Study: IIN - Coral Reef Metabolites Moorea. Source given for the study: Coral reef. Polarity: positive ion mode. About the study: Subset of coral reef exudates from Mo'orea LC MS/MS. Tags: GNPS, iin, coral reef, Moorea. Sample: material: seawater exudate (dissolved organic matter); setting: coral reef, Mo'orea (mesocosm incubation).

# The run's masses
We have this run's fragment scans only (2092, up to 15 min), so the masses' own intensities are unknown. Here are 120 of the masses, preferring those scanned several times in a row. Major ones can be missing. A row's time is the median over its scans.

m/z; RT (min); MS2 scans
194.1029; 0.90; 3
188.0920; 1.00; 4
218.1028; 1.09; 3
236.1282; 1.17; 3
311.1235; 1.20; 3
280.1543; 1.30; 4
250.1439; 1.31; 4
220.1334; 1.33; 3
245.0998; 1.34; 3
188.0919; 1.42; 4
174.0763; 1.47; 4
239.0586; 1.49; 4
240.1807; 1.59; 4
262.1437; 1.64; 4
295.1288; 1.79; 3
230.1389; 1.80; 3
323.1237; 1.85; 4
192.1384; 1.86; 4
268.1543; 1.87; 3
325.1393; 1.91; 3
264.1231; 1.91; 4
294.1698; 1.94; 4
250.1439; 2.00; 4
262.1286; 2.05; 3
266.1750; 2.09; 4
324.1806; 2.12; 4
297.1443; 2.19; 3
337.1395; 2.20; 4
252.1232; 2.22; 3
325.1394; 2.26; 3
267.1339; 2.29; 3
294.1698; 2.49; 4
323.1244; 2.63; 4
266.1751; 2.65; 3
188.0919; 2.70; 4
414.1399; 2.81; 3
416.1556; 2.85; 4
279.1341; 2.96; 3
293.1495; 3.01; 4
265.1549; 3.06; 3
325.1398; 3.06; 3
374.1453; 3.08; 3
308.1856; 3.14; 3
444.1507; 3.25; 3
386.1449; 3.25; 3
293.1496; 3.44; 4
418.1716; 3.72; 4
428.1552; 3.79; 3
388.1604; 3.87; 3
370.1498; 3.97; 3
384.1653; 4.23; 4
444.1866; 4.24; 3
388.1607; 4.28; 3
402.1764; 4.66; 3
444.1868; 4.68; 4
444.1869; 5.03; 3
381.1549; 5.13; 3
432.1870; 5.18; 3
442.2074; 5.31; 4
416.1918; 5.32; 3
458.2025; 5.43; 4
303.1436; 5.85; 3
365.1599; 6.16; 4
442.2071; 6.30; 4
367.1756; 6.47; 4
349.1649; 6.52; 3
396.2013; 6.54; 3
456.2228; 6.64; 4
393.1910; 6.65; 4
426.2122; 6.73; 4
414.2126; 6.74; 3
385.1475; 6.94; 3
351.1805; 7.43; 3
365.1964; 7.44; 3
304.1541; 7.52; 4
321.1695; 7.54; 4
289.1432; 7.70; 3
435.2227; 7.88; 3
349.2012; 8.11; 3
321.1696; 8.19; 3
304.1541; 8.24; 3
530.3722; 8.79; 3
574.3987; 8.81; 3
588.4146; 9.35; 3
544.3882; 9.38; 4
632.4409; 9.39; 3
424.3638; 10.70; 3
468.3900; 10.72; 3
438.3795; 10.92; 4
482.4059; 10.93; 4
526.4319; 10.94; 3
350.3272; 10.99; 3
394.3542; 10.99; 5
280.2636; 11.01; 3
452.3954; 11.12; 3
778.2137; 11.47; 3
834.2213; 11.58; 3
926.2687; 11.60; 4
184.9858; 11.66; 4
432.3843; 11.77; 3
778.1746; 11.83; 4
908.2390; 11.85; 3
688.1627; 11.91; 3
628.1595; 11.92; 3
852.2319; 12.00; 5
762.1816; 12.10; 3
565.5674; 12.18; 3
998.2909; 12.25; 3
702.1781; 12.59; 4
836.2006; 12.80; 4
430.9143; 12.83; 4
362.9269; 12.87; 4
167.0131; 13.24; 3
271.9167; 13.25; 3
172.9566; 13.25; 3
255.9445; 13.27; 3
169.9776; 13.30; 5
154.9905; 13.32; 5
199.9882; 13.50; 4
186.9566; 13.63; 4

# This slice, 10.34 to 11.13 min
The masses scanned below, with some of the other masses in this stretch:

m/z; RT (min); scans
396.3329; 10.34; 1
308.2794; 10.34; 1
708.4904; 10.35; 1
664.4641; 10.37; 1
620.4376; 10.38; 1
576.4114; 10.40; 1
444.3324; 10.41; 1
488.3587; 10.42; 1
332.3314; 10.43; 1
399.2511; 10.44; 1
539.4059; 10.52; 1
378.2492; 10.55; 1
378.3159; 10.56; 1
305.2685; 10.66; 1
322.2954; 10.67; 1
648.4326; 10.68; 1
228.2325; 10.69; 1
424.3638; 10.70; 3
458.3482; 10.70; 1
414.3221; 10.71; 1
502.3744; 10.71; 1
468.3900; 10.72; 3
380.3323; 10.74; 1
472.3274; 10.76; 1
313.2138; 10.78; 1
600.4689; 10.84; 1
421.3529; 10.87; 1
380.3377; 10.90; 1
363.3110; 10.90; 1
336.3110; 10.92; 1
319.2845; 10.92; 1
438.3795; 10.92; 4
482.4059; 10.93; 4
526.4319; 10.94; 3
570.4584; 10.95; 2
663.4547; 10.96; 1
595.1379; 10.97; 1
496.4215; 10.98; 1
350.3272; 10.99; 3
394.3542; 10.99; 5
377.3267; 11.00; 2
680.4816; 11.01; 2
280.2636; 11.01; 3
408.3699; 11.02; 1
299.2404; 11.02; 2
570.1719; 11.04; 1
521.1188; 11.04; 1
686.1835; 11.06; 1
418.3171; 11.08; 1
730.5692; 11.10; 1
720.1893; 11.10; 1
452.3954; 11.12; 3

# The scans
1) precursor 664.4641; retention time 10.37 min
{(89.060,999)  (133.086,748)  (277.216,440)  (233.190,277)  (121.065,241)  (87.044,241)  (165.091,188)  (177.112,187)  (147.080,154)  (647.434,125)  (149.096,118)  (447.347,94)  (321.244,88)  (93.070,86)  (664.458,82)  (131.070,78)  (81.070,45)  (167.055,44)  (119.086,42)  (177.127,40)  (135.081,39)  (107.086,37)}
Ion C34H66NO11+, likely [M+NH4]+ of C34H62O11; structure open. (p = 0.96).
Peaks:
- 81.070 C6H9+
- 87.044 C4H7O2+
- 89.060 C4H9O2+
- 93.070 C7H9+
- 119.086 C9H11+
- 121.065 C8H9O+
- 131.070 C6H11O3+
- 133.086 C6H13O3+
- 147.080 C10H11O+
- 149.096 C10H13O+
- 165.091 C10H13O2+
- 167.055 C5H11O6+
- 177.112 C8H17O4+
- 233.190 C16H25O+
- 277.216 C18H29O2+
- 321.244 C20H33O3+
- 664.458 C34H66NO11+ precursor
Possible structures for C34H62O11 [M+NH4]+ (probability):
- Oxtoxynol-10, CC(C)(C)CC(C)(C)c1ccc(OCCOCCOCCOCCOCCOCCOCCOCCOCCOCCO)cc1 0.48
- CCCCCCCCc1ccc(OCCOCCOCCOCCOCCOCCOCCOCCOCCOCCO)cc1 0.10
- none of these 0.42

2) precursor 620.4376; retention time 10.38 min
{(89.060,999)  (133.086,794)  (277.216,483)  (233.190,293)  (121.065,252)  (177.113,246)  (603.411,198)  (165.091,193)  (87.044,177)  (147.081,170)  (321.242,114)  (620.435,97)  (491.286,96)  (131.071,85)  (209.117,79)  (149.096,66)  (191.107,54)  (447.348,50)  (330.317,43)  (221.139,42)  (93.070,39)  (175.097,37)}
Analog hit: Nonoxynol-9 | CCCCCCCCCc1ccc(OCCOCCOCCOCCOCCOCCOCCOCCOCCO)cc1 | [M+NH4]+ | delta -14.0157 | -CH2. That gives C32H58O10 ([M+NH4]+). Probably one CH2 fewer (demethylated form or lower homolog); the site is not known. The scaffold is a hypothesis.
Peaks:
- 87.044 C4H7O2+
- 89.060 C4H9O2+
- 93.070 C7H9+
- 121.065 C8H9O+
- 131.071 C6H11O3+
- 133.086 C6H13O3+
- 147.081 C10H11O+
- 149.096 C10H13O+
- 165.091 C10H13O2+
- 175.097 C8H15O4+
- 177.113 C8H17O4+
- 191.107 C12H15O2+
- 209.117 C12H17O3+
- 221.139 C10H21O5+
- 233.190 C16H25O+
- 277.216 C18H29O2+
- 321.242 C20H33O3+
- 491.286 C24H43O10+ loss of C8H19N
- 603.411 C32H59O10+ loss of NH3
- 620.435 C32H62NO10+ precursor

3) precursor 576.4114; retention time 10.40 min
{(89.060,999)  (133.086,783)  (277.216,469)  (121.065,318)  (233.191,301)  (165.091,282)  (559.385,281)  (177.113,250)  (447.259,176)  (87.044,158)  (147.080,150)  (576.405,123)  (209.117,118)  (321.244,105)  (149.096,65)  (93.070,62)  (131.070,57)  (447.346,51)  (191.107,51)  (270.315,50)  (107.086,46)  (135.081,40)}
Tentatively Anapoe-X-114, CC(C)(C)CC(C)(C)c1ccc(OCCOCCOCCOCCOCCOCCOCCOCCO)cc1 (C30H54O9, [M+NH4]+). (p = 0.52).
Peaks:
- 87.044 C4H7O2+
- 89.060 C4H9O2+
- 93.070 C7H9+
- 107.086 C8H11+
- 121.065 C8H9O+
- 131.070 C6H11O3+
- 133.086 C6H13O3+
- 135.081 C9H11O+
- 147.080 C10H11O+
- 149.096 C10H13O+
- 165.091 C10H13O2+
- 177.113 C8H17O4+
- 191.107 C12H15O2+
- 209.117 C12H17O3+
- 233.191 C16H25O+
- 270.315 C18H40N+
- 277.216 C18H29O2+
- 447.259 C22H39O9+ loss of C8H19N
- 447.346 C28H47O4+
- 559.385 C30H55O9+ loss of NH3
- 576.405 C30H58NO9+ precursor
Possible structures for C30H54O9 [M+NH4]+ (probability):
- Anapoe-X-114, CC(C)(C)CC(C)(C)c1ccc(OCCOCCOCCOCCOCCOCCOCCOCCO)cc1 0.52
- CCCCCCCCc1ccc(OCCOCCOCCOCCOCCOCCOCCOCCO)cc1 0.11
- none of these 0.37

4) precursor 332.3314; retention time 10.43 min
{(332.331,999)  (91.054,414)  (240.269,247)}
[M]+ of C23H42N; a weak lead is Benzyl-dimethyl-tetradecylammonium, CCCCCCCCCCCCCC[N+](C)(C)Cc1ccccc1 or something close to it. (p = 0.65).
Peaks:
- 91.054 C7H7+
- 240.269 C16H34N+ loss of C7H8
- 332.331 C23H42N+ precursor
Possible structures for C23H42N [M]+ (probability):
- Benzyl-dimethyl-tetradecylammonium, CCCCCCCCCCCCCC[N+](C)(C)Cc1ccccc1 0.32
- none of these 0.68

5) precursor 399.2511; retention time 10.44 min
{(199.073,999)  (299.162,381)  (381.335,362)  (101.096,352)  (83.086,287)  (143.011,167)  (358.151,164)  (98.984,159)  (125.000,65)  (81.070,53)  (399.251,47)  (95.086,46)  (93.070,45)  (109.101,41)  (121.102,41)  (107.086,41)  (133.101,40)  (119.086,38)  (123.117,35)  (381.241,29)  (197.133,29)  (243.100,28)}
Best structure, with high confidence: Tri(butoxyethyl)phosphate, CCCCOCCOP(=O)(OCCOCCCC)OCCOCCCC (C18H39O7P, [M+H]+). (p = 0.90). Likely class: Organic phosphoric acids and derivatives.
Peaks:
- 81.070 C6H9+
- 83.086 C6H11+
- 93.070 C7H9+
- 95.086 C7H11+
- 98.984 H4O4P+
- 101.096 C6H13O+
- 107.086 C8H11+
- 109.101 C8H13+
- 121.102 C9H13+
- 125.000 C2H6O4P+
- 143.011 C2H8O5P+
- 199.073 C6H16O5P+
- 299.162 C12H28O6P+ loss of C6H12O
- 399.251 C18H40O7P+ precursor
Possible structures for C18H39O7P [M+H]+ (probability):
- Tri(butoxyethyl)phosphate, CCCCOCCOP(=O)(OCCOCCCC)OCCOCCCC 0.90
- none of these 0.10

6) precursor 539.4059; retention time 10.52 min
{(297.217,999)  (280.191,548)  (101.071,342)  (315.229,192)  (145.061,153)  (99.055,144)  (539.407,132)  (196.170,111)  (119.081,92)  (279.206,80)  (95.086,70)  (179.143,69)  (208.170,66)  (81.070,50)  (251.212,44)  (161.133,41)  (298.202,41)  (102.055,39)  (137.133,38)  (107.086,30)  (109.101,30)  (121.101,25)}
Ion C30H55N2O6+, likely [M+H]+ of C30H54N2O6; structure open. (p = 0.85).
Peaks:
- 81.070 C6H9+
- 95.086 C7H11+
- 99.055 C4H7N2O+
- 101.071 C4H9N2O+
- 119.081 C4H11N2O2+
- 145.061 C5H9N2O3+
- 161.133 C12H17+
- 179.143 C12H19O+
- 196.170 C12H22NO+
- 208.170 C13H22NO+
- 251.212 C15H27N2O+
- 279.206 C16H27N2O2+
- 280.191 C16H26NO3+
- 297.217 C16H29N2O3+
- 298.202 C16H28NO4+
- 315.229 C16H31N2O4+
- 539.407 C30H55N2O6+ precursor

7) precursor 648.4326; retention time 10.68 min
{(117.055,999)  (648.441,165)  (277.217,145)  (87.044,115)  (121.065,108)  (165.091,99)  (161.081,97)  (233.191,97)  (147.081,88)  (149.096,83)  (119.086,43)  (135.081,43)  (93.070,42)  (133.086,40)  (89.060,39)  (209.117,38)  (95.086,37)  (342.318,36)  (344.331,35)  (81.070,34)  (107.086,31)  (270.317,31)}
[M+NH4]+ of C33H58O11; a weak lead is CCCCCCCCc1ccc(OCCOCCOCCOCCOCCOCCOCCOCCOCC(=O)OC)cc1 or something close to it. (p = 0.50).
Peaks:
- 87.044 C4H7O2+
- 93.070 C7H9+
- 117.055 C5H9O3+
- 119.086 C9H11+
- 121.065 C8H9O+
- 135.081 C9H11O+
- 147.081 C10H11O+
- 149.096 C10H13O+
- 161.081 C7H13O4+
- 165.091 C10H13O2+
- 233.191 C16H25O+
- 277.217 C18H29O2+
Possible structures for C33H58O11 [M+NH4]+ (probability):
- CCCCCCCCc1ccc(OCCOCCOCCOCCOCCOCCOCCOCCOCC(=O)OC)cc1 0.18
- CCCCCCCCc1ccc(OCCOCCOCCOCCOCCOCCOCCOCCOCCC(=O)O)cc1 0.05
- none of these 0.77

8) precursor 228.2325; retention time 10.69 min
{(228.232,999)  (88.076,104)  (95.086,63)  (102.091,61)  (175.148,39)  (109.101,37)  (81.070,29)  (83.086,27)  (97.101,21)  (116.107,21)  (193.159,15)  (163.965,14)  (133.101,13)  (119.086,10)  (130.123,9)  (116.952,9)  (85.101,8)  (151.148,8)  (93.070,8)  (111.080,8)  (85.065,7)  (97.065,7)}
[M+H]+ of C14H29NO; a weak lead is Tetradecanamide, CCCCCCCCCCCCCC(N)=O or something close to it. (p = 0.69).
Peaks:
- 81.070 C6H9+
- 83.086 C6H11+ loss of C8H19NO
- 85.065 C5H9O+ loss of C9H21N
- 85.101 C6H13+ loss of C8H17NO
- 88.076 C4H10NO+ loss of C10H20
- 93.070 C7H9+
- 95.086 C7H11+
- 97.065 C6H9O+
- 97.101 C7H13+ loss of C7H17NO
- 102.091 C5H12NO+ loss of C9H18
- 109.101 C8H13+
- 111.080 C7H11O+
- 116.107 C6H14NO+ loss of C8H16
- 130.123 C7H16NO+ loss of C7H14
- 151.148 C11H19+
- 228.232 C14H30NO+ precursor

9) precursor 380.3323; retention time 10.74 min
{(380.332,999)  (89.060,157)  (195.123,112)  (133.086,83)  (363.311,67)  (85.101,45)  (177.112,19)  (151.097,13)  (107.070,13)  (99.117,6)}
Small ions: 151.097 C6H15O4+, 133.086 C6H13O3+, 107.070 C4H11O3+, 89.060 C4H9O2+, 85.101 C6H13+. No confident formula. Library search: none.

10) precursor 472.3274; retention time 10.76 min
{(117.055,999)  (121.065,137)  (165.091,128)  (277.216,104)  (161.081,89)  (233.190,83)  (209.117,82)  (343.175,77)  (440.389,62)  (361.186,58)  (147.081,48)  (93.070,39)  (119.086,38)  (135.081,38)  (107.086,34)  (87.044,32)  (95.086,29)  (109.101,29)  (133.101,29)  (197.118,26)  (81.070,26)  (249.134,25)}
Ion C25H46NO7+, likely [M+NH4]+ of C25H42O7; structure open. (p = 0.97).
Peaks:
- 117.055 C5H9O3+
- 121.065 C8H9O+
- 147.081 C10H11O+
- 161.081 C7H13O4+
- 165.091 C10H13O2+
- 209.117 C12H17O3+
- 233.190 C16H25O+
- 277.216 C18H29O2+ loss of C7H17NO5
- 343.175 C17H27O7+ loss of C8H19N
Possible structures for C25H42O7 [M+NH4]+ (probability):
- COC(=O)COCCOCCOCCOCCOc1ccc(C(C)(C)CC(C)(C)C)cc1 (in silico) 0.21
- CCCCCCCCc1ccc(OCCOCCOCCOCCOCC(=O)OC)cc1 0.04
- none of these 0.75

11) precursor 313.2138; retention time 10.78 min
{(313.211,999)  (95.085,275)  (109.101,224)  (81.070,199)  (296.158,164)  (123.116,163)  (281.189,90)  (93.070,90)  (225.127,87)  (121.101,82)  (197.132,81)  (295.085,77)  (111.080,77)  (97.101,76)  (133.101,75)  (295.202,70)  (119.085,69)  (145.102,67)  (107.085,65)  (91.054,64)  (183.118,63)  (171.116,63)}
Small ions: 145.102 C11H13+, 123.116 C9H15+, 121.101 C9H13+, 119.085 C9H11+, 111.080 C7H11O+, 109.101 C8H13+, 107.085 C8H11+, 97.101 C7H13+, 95.085 C7H11+, 93.070 C7H9+, 91.054 C7H7+, 81.070 C6H9+. Ranked ion formulas (unconfirmed): C16H29N2O4+, score 0.13. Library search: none.

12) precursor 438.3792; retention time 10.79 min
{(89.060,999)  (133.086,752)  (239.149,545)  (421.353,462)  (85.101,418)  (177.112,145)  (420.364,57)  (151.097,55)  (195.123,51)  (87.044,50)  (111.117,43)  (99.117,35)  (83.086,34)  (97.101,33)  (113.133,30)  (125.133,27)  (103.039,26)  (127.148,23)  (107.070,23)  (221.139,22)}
Ion C23H52NO6+, likely [M+NH4]+ of C23H48O6; structure open. (p = 0.99).
Peaks:
- 85.101 C6H13+
- 87.044 C4H7O2+
- 111.117 C8H15+
- 151.097 C6H15O4+
- 195.123 C8H19O5+
- 239.149 C10H23O6+ loss of C13H29N
- 421.353 C23H49O6+ loss of NH3

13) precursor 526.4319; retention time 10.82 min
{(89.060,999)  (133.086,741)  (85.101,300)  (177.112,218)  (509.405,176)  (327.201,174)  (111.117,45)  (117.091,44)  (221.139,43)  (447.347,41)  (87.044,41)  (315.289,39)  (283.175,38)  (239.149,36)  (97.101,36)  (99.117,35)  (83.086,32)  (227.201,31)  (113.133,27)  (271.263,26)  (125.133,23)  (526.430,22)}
Ion C27H60NO8+, likely [M+NH4]+ of C27H56O8; structure open. (p = 0.96).
Peaks:
- 85.101 C6H13+
- 87.044 C4H7O2+
- 111.117 C8H15+
- 117.091 C6H13O2+
- 327.201 C14H31O8+ loss of C13H29N
- 509.405 C27H57O8+ loss of NH3
- 526.430 C27H60NO8+ precursor
Possible structures for C27H56O8 [M+NH4]+ (probability):
- CCCCCCCCCCCCCOCCOCCOCCOCCOCCOCCOCCO 0.19
- CCCCCCCCCCCC(C)OCCOCCOCCOCCOCCOCCOCCO (in silico) 0.10
- none of these 0.71

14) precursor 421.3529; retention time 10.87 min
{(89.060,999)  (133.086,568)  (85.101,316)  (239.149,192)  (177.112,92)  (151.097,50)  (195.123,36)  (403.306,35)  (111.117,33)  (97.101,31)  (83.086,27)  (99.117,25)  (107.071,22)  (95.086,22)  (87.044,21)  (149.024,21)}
Comes out with scan 12, and together they fit one molecule, C23H48O6, as [M+NH4]+ there and [M+H]+ here. So this ion is probably C23H49O6+.
Peaks:
- 85.101 C6H13+
- 97.101 C7H13+
- 99.117 C7H15+
- 111.117 C8H15+
- 151.097 C6H15O4+
- 195.123 C8H19O5+
- 239.149 C10H23O6+ loss of C13H26

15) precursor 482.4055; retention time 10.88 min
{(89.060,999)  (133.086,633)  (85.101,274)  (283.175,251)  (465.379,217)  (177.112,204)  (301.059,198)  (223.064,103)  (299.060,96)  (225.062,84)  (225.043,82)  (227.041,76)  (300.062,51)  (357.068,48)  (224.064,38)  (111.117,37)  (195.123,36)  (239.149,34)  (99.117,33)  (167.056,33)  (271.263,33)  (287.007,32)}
Ion C25H56NO7+, likely [M+NH4]+ of C25H52O7; structure open. (p = 0.96).
Peaks:
- 85.101 C6H13+
- 283.175 C12H27O7+ loss of C13H29N
- 465.379 C25H53O7+ loss of NH3

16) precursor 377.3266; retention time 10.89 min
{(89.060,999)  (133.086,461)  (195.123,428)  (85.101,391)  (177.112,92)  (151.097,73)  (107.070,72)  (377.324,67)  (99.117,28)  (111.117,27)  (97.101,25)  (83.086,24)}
The ion is C21H45O5+. (p = 1.00).
Peaks:
- 85.101 C6H13+
- 107.070 C4H11O3+
- 151.097 C6H15O4+
- 195.123 C8H19O5+ loss of C13H26
- 377.324 C21H45O5+ precursor

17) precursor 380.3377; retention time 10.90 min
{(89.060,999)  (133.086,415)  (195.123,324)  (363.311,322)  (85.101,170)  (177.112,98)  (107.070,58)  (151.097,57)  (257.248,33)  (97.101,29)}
Likely 3,6,9,12-Tetraoxatetracosan-1-ol, CCCCCCCCCCCCOCCOCCOCCOCCO or a close isomer (C20H42O5, [M+NH4]+). (p = 0.83).
Peaks:
- 85.101 C6H13+
- 107.070 C4H11O3+
- 151.097 C6H15O4+
- 195.123 C8H19O5+ loss of C12H27N
- 363.311 C20H43O5+ loss of NH3

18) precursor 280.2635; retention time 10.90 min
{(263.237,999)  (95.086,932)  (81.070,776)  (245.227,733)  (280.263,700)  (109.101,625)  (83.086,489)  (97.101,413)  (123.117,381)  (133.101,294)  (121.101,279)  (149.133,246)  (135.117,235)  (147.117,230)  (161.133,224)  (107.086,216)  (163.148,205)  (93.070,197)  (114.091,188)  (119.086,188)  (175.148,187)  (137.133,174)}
The ion is C18H34NO+. (p = 1.00). Likely class: Fatty Acyls.
Peaks:
- 81.070 C6H9+ loss of C12H25NO
- 83.086 C6H11+ loss of C12H23NO
- 93.070 C7H9+ loss of C11H25NO
- 95.086 C7H11+ loss of C11H23NO
- 97.101 C7H13+ loss of C11H21NO
- 107.086 C8H11+ loss of C10H23NO
- 109.101 C8H13+ loss of C10H21NO
- 114.091 C6H12NO+ loss of C12H22
- 119.086 C9H11+
- 121.101 C9H13+ loss of C9H21NO
- 123.117 C9H15+ loss of C9H19NO
- 133.101 C10H13+
- 135.117 C10H15+ loss of C8H19NO
- 137.133 C10H17+ loss of C8H17NO
- 147.117 C11H15+
- 149.133 C11H17+ loss of C7H17NO
- 163.148 C12H19+ loss of C6H15NO
- 245.227 C18H29+ loss of H2O + NH3
- 263.237 C18H31O+ loss of NH3
- 280.263 C18H34NO+ precursor

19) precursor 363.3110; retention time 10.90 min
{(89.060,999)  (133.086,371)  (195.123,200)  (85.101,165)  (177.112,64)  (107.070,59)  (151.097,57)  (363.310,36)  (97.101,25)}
Comes out with scan 17, and the two masses fit one molecule, C20H42O5, as [M+NH4]+ there and [M+H]+ here. So this ion is probably C20H43O5+.
Peaks:
- 85.101 C6H13+
- 107.070 C4H11O3+
- 151.097 C6H15O4+
- 195.123 C8H19O5+ loss of C12H24
- 363.310 C20H43O5+ precursor

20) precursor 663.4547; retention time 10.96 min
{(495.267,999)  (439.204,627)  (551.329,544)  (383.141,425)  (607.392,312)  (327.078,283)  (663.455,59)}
C42H63O4P, seen as [M+H]+. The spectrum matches Tris(2,4-di-tert-butylphenyl)phosphate, CC(C)(C)c1ccc(OP(=O)(Oc2ccc(C(C)(C)C)cc2C(C)(C)C)Oc2ccc(C(C)(C)C)cc2C(C)(C)C)c(C(C)(C)C)c1 (MSI level 2).
Peaks:
- 383.141 C22H24O4P+
- 439.204 C26H32O4P+
- 495.267 C30H40O4P+ loss of C12H24
- 551.329 C34H48O4P+ loss of C8H16
- 607.392 C38H56O4P+ loss of C4H8
- 663.455 C42H64O4P+ precursor

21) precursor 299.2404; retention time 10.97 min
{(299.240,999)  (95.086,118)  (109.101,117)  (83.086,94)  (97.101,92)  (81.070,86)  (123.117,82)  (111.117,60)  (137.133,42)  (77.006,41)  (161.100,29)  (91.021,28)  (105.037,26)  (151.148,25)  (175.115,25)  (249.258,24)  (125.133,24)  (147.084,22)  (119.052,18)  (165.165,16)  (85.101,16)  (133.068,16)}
Ion C18H35OS+, likely [M+H]+ of C18H34OS; structure open. (p = 0.91).
Peaks:
- 77.006 C2H5OS+
- 81.070 C6H9+
- 83.086 C6H11+
- 85.101 C6H13+
- 91.021 C3H7OS+
- 95.086 C7H11+
- 97.101 C7H13+
- 105.037 C4H9OS+ loss of C14H26
- 109.101 C8H13+ loss of C10H22OS
- 111.117 C8H15+ loss of C10H20OS
- 119.052 C5H11OS+ loss of C13H24
- 123.117 C9H15+ loss of C9H20OS
- 125.133 C9H17+ loss of C9H18OS
- 133.068 C6H13OS+ loss of C12H22
- 137.133 C10H17+ loss of C8H18OS
- 147.084 C7H15OS+ loss of C11H20
- 151.148 C11H19+ loss of C7H16OS
- 161.100 C8H17OS+ loss of C10H18
- 165.165 C12H21+ loss of C6H14OS
- 175.115 C9H19OS+ loss of C9H16
- 249.258 C18H33+ loss of H2OS
- 299.240 C18H35OS+ precursor

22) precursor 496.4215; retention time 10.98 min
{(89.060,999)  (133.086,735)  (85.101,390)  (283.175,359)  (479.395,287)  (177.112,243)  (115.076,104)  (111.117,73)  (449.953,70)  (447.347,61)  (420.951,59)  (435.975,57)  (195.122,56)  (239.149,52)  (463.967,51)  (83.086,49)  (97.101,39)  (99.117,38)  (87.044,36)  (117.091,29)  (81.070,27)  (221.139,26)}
[M+NH4]+ of C26H54O7; a weak lead is 3,6,9,12,15,18-Hexaoxadotriacontan-1-ol, CCCCCCCCCCCCCCOCCOCCOCCOCCOCCOCCO or something close to it. (p = 0.58).
Peaks:
- 83.086 C6H11+
- 85.101 C6H13+
- 111.117 C8H15+
- 115.076 C6H11O2+
- 195.122 C8H19O5+
- 239.149 C10H23O6+
- 283.175 C12H27O7+
- 479.395 C26H55O7+ loss of NH3

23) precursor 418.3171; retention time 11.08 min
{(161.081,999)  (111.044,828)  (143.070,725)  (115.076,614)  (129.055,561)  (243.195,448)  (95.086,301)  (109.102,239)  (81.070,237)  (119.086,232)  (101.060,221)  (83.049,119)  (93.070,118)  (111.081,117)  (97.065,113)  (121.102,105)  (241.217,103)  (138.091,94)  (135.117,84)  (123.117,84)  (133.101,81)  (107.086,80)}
Ion C22H44NO6+, likely [M+NH4]+ of C22H40O6; structure open. (p = 0.96).
Peaks:
- 81.070 C6H9+
- 83.049 C5H7O+
- 93.070 C7H9+
- 95.086 C7H11+
- 97.065 C6H9O+
- 101.060 C5H9O2+
- 107.086 C8H11+
- 109.102 C8H13+
- 111.044 C6H7O2+
- 111.081 C7H11O+
- 115.076 C6H11O2+
- 119.086 C9H11+
- 121.102 C9H13+
- 123.117 C9H15+
- 129.055 C6H9O3+
- 133.101 C10H13+
- 135.117 C10H15+
- 143.070 C7H11O3+
- 161.081 C7H13O4+
- 241.217 C15H29O2+ loss of C7H15NO4

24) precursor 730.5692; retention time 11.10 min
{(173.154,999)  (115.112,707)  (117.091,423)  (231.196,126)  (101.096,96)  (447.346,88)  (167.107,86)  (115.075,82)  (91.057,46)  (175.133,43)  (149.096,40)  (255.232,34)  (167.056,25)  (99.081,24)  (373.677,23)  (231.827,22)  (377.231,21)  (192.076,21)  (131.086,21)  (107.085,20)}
Ion C37H80NO12+, likely [M+NH4]+ of C37H76O12; structure open. (p = 0.90). Likely class: Organooxygen compounds.
Peaks:
- 101.096 C6H13O+
- 115.075 C6H11O2+
- 115.112 C7H15O+
- 117.091 C6H13O2+
- 167.107 C10H15O2+
- 173.154 C10H21O2+
- 175.133 C9H19O3+
- 231.196 C13H27O3+
Possible structures for C37H76O12 [M+NH4]+ (probability):
- CCCCOCC(C)OCC(C)OCC(C)OCC(C)OCC(C)OCC(C)OCC(C)OCC(C)OCC(C)OCC(C)OCC(C)O 0.38
- CCCCOC(C)COC(C)COC(C)COC(C)COC(C)COC(C)COC(C)COC(C)COC(C)COC(C)COC(C)CO 0.13
- CCCCOCCCOCCCOCCCOCCCOCCCOCCCOCCCOCCCOCCCOCCCOCCCO 0.03
- none of these 0.46

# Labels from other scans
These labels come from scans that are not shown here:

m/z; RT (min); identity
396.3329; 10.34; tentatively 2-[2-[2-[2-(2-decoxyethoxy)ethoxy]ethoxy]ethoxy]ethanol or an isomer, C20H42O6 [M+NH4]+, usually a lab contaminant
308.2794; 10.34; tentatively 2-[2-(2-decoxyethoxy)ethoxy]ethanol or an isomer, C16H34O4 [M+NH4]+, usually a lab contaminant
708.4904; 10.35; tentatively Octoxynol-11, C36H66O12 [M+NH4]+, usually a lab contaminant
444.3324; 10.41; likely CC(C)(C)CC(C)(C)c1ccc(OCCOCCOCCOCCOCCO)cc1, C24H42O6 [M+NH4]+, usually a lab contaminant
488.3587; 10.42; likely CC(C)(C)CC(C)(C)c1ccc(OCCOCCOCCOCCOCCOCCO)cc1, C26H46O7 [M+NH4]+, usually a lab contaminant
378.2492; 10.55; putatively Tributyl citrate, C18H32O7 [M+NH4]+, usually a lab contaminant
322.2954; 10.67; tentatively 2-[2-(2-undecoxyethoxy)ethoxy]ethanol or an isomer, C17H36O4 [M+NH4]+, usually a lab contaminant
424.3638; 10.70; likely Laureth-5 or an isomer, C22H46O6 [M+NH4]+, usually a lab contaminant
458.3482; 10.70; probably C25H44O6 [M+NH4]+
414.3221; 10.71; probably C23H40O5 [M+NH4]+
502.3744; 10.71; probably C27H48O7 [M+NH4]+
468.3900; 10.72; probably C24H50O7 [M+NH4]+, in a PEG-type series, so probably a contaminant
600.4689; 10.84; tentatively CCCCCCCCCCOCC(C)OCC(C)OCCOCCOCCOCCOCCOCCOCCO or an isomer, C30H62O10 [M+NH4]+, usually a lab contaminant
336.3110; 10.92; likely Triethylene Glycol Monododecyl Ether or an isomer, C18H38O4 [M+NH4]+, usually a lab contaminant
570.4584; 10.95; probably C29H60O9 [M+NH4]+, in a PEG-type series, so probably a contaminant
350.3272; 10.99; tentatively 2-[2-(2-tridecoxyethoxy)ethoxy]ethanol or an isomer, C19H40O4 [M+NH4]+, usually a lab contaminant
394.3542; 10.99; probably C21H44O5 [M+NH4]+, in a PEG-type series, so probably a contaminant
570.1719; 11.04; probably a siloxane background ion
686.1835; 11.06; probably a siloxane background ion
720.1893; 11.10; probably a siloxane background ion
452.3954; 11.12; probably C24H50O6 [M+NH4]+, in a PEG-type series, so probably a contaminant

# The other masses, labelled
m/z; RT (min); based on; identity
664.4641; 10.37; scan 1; probably C34H62O11 [M+NH4]+
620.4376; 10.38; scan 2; probably C32H58O10 [M+NH4]+
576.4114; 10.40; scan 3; tentatively Anapoe-X-114, C30H54O9 [M+NH4]+, usually a lab contaminant
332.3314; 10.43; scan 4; tentatively Benzyl-dimethyl-tetradecylammonium or an isomer, C23H42N [M]+, usually a lab contaminant
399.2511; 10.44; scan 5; Tri(butoxyethyl)phosphate, C18H39O7P [M+H]+, usually a lab contaminant
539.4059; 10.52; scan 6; probably C30H54N2O6 [M+H]+
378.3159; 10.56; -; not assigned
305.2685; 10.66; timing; probably [M+H]+ of the molecule that gives 322.2954 (tentatively 2-[2-(2-undecoxyethoxy)ethoxy]ethanol or an isomer), usually a lab contaminant
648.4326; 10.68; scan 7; tentatively CCCCCCCCc1ccc(OCCOCCOCCOCCOCCOCCOCCOCCOCC(=O)OC)cc1 or an isomer, C33H58O11 [M+NH4]+, usually a lab contaminant
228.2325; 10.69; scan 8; tentatively Tetradecanamide or an isomer, C14H29NO [M+H]+, usually a lab contaminant
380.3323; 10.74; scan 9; not assigned
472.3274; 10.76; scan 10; probably C25H42O7 [M+NH4]+
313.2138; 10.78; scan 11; not assigned
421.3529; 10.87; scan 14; probably C23H48O6 [M+H]+
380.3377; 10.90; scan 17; likely 3,6,9,12-Tetraoxatetracosan-1-ol or an isomer, C20H42O5 [M+NH4]+, usually a lab contaminant
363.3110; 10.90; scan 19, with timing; probably [M+H]+ of the molecule that gives 380.3377 (likely 3,6,9,12-Tetraoxatetracosan-1-ol or an isomer), usually a lab contaminant
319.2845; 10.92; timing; probably [M+H]+ of the molecule that gives 336.3110 (likely Triethylene Glycol Monododecyl Ether or an isomer), usually a lab contaminant
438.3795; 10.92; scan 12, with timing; probably [M+NH4]+ of the molecule that gives 421.3529 (C23H48O6)
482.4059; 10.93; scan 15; probably C25H52O7 [M+NH4]+, in a PEG-type series, so probably a contaminant
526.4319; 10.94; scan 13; probably C27H56O8 [M+NH4]+, in a PEG-type series, so probably a contaminant
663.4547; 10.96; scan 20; putatively Tris(2,4-di-tert-butylphenyl)phosphate, C42H63O4P [M+H]+, usually a lab contaminant
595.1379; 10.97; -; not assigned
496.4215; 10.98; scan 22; tentatively 3,6,9,12,15,18-Hexaoxadotriacontan-1-ol or an isomer, C26H54O7 [M+NH4]+, usually a lab contaminant
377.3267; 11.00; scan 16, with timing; probably [M+H]+ of the molecule that gives 394.3542 (C21H44O5), in a PEG-type series, so probably a contaminant
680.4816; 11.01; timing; probably [M+NH4]+ of the molecule that gives 663.4547 (putatively Tris(2,4-di-tert-butylphenyl)phosphate), usually a lab contaminant
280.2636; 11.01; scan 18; C18H34NO+
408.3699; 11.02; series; likely an ethoxylated polymer, in a series 44.026 Da apart in neutral mass
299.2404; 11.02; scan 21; probably C18H34OS [M+H]+
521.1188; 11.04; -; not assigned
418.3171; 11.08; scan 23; probably C22H40O6 [M+NH4]+
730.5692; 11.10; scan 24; probably C37H76O12 [M+NH4]+

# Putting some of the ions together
- At 10.67 min, 2 masses probably come from one molecule, tentatively 2-[2-(2-undecoxyethoxy)ethoxy]ethanol or an isomer (C17H36O4), usually a lab contaminant: 322.2954 [M+NH4]+ and 305.2685 [M+H]+.
- At 10.87 min, 2 masses probably come from one molecule, C23H48O6: 421.3529 [M+H]+ and 438.3795 [M+NH4]+.
- At 10.90 min, 2 masses probably come from one molecule, likely 3,6,9,12-Tetraoxatetracosan-1-ol or an isomer (C20H42O5), usually a lab contaminant: 380.3377 [M+NH4]+ and 363.3110 [M+H]+.
- At 10.92 min, 2 masses probably come from one molecule, likely Triethylene Glycol Monododecyl Ether or an isomer (C18H38O4), usually a lab contaminant: 336.3110 [M+NH4]+ and 319.2845 [M+H]+.
- At 10.96 min, 2 masses probably come from one molecule, putatively Tris(2,4-di-tert-butylphenyl)phosphate (C42H63O4P), usually a lab contaminant: 663.4547 [M+H]+ and 680.4816 [M+NH4]+.
- At 10.99 min, 2 masses probably come from one molecule, C21H44O5, in a PEG-type series, so probably a contaminant: 394.3542 [M+NH4]+ and 377.3267 [M+H]+.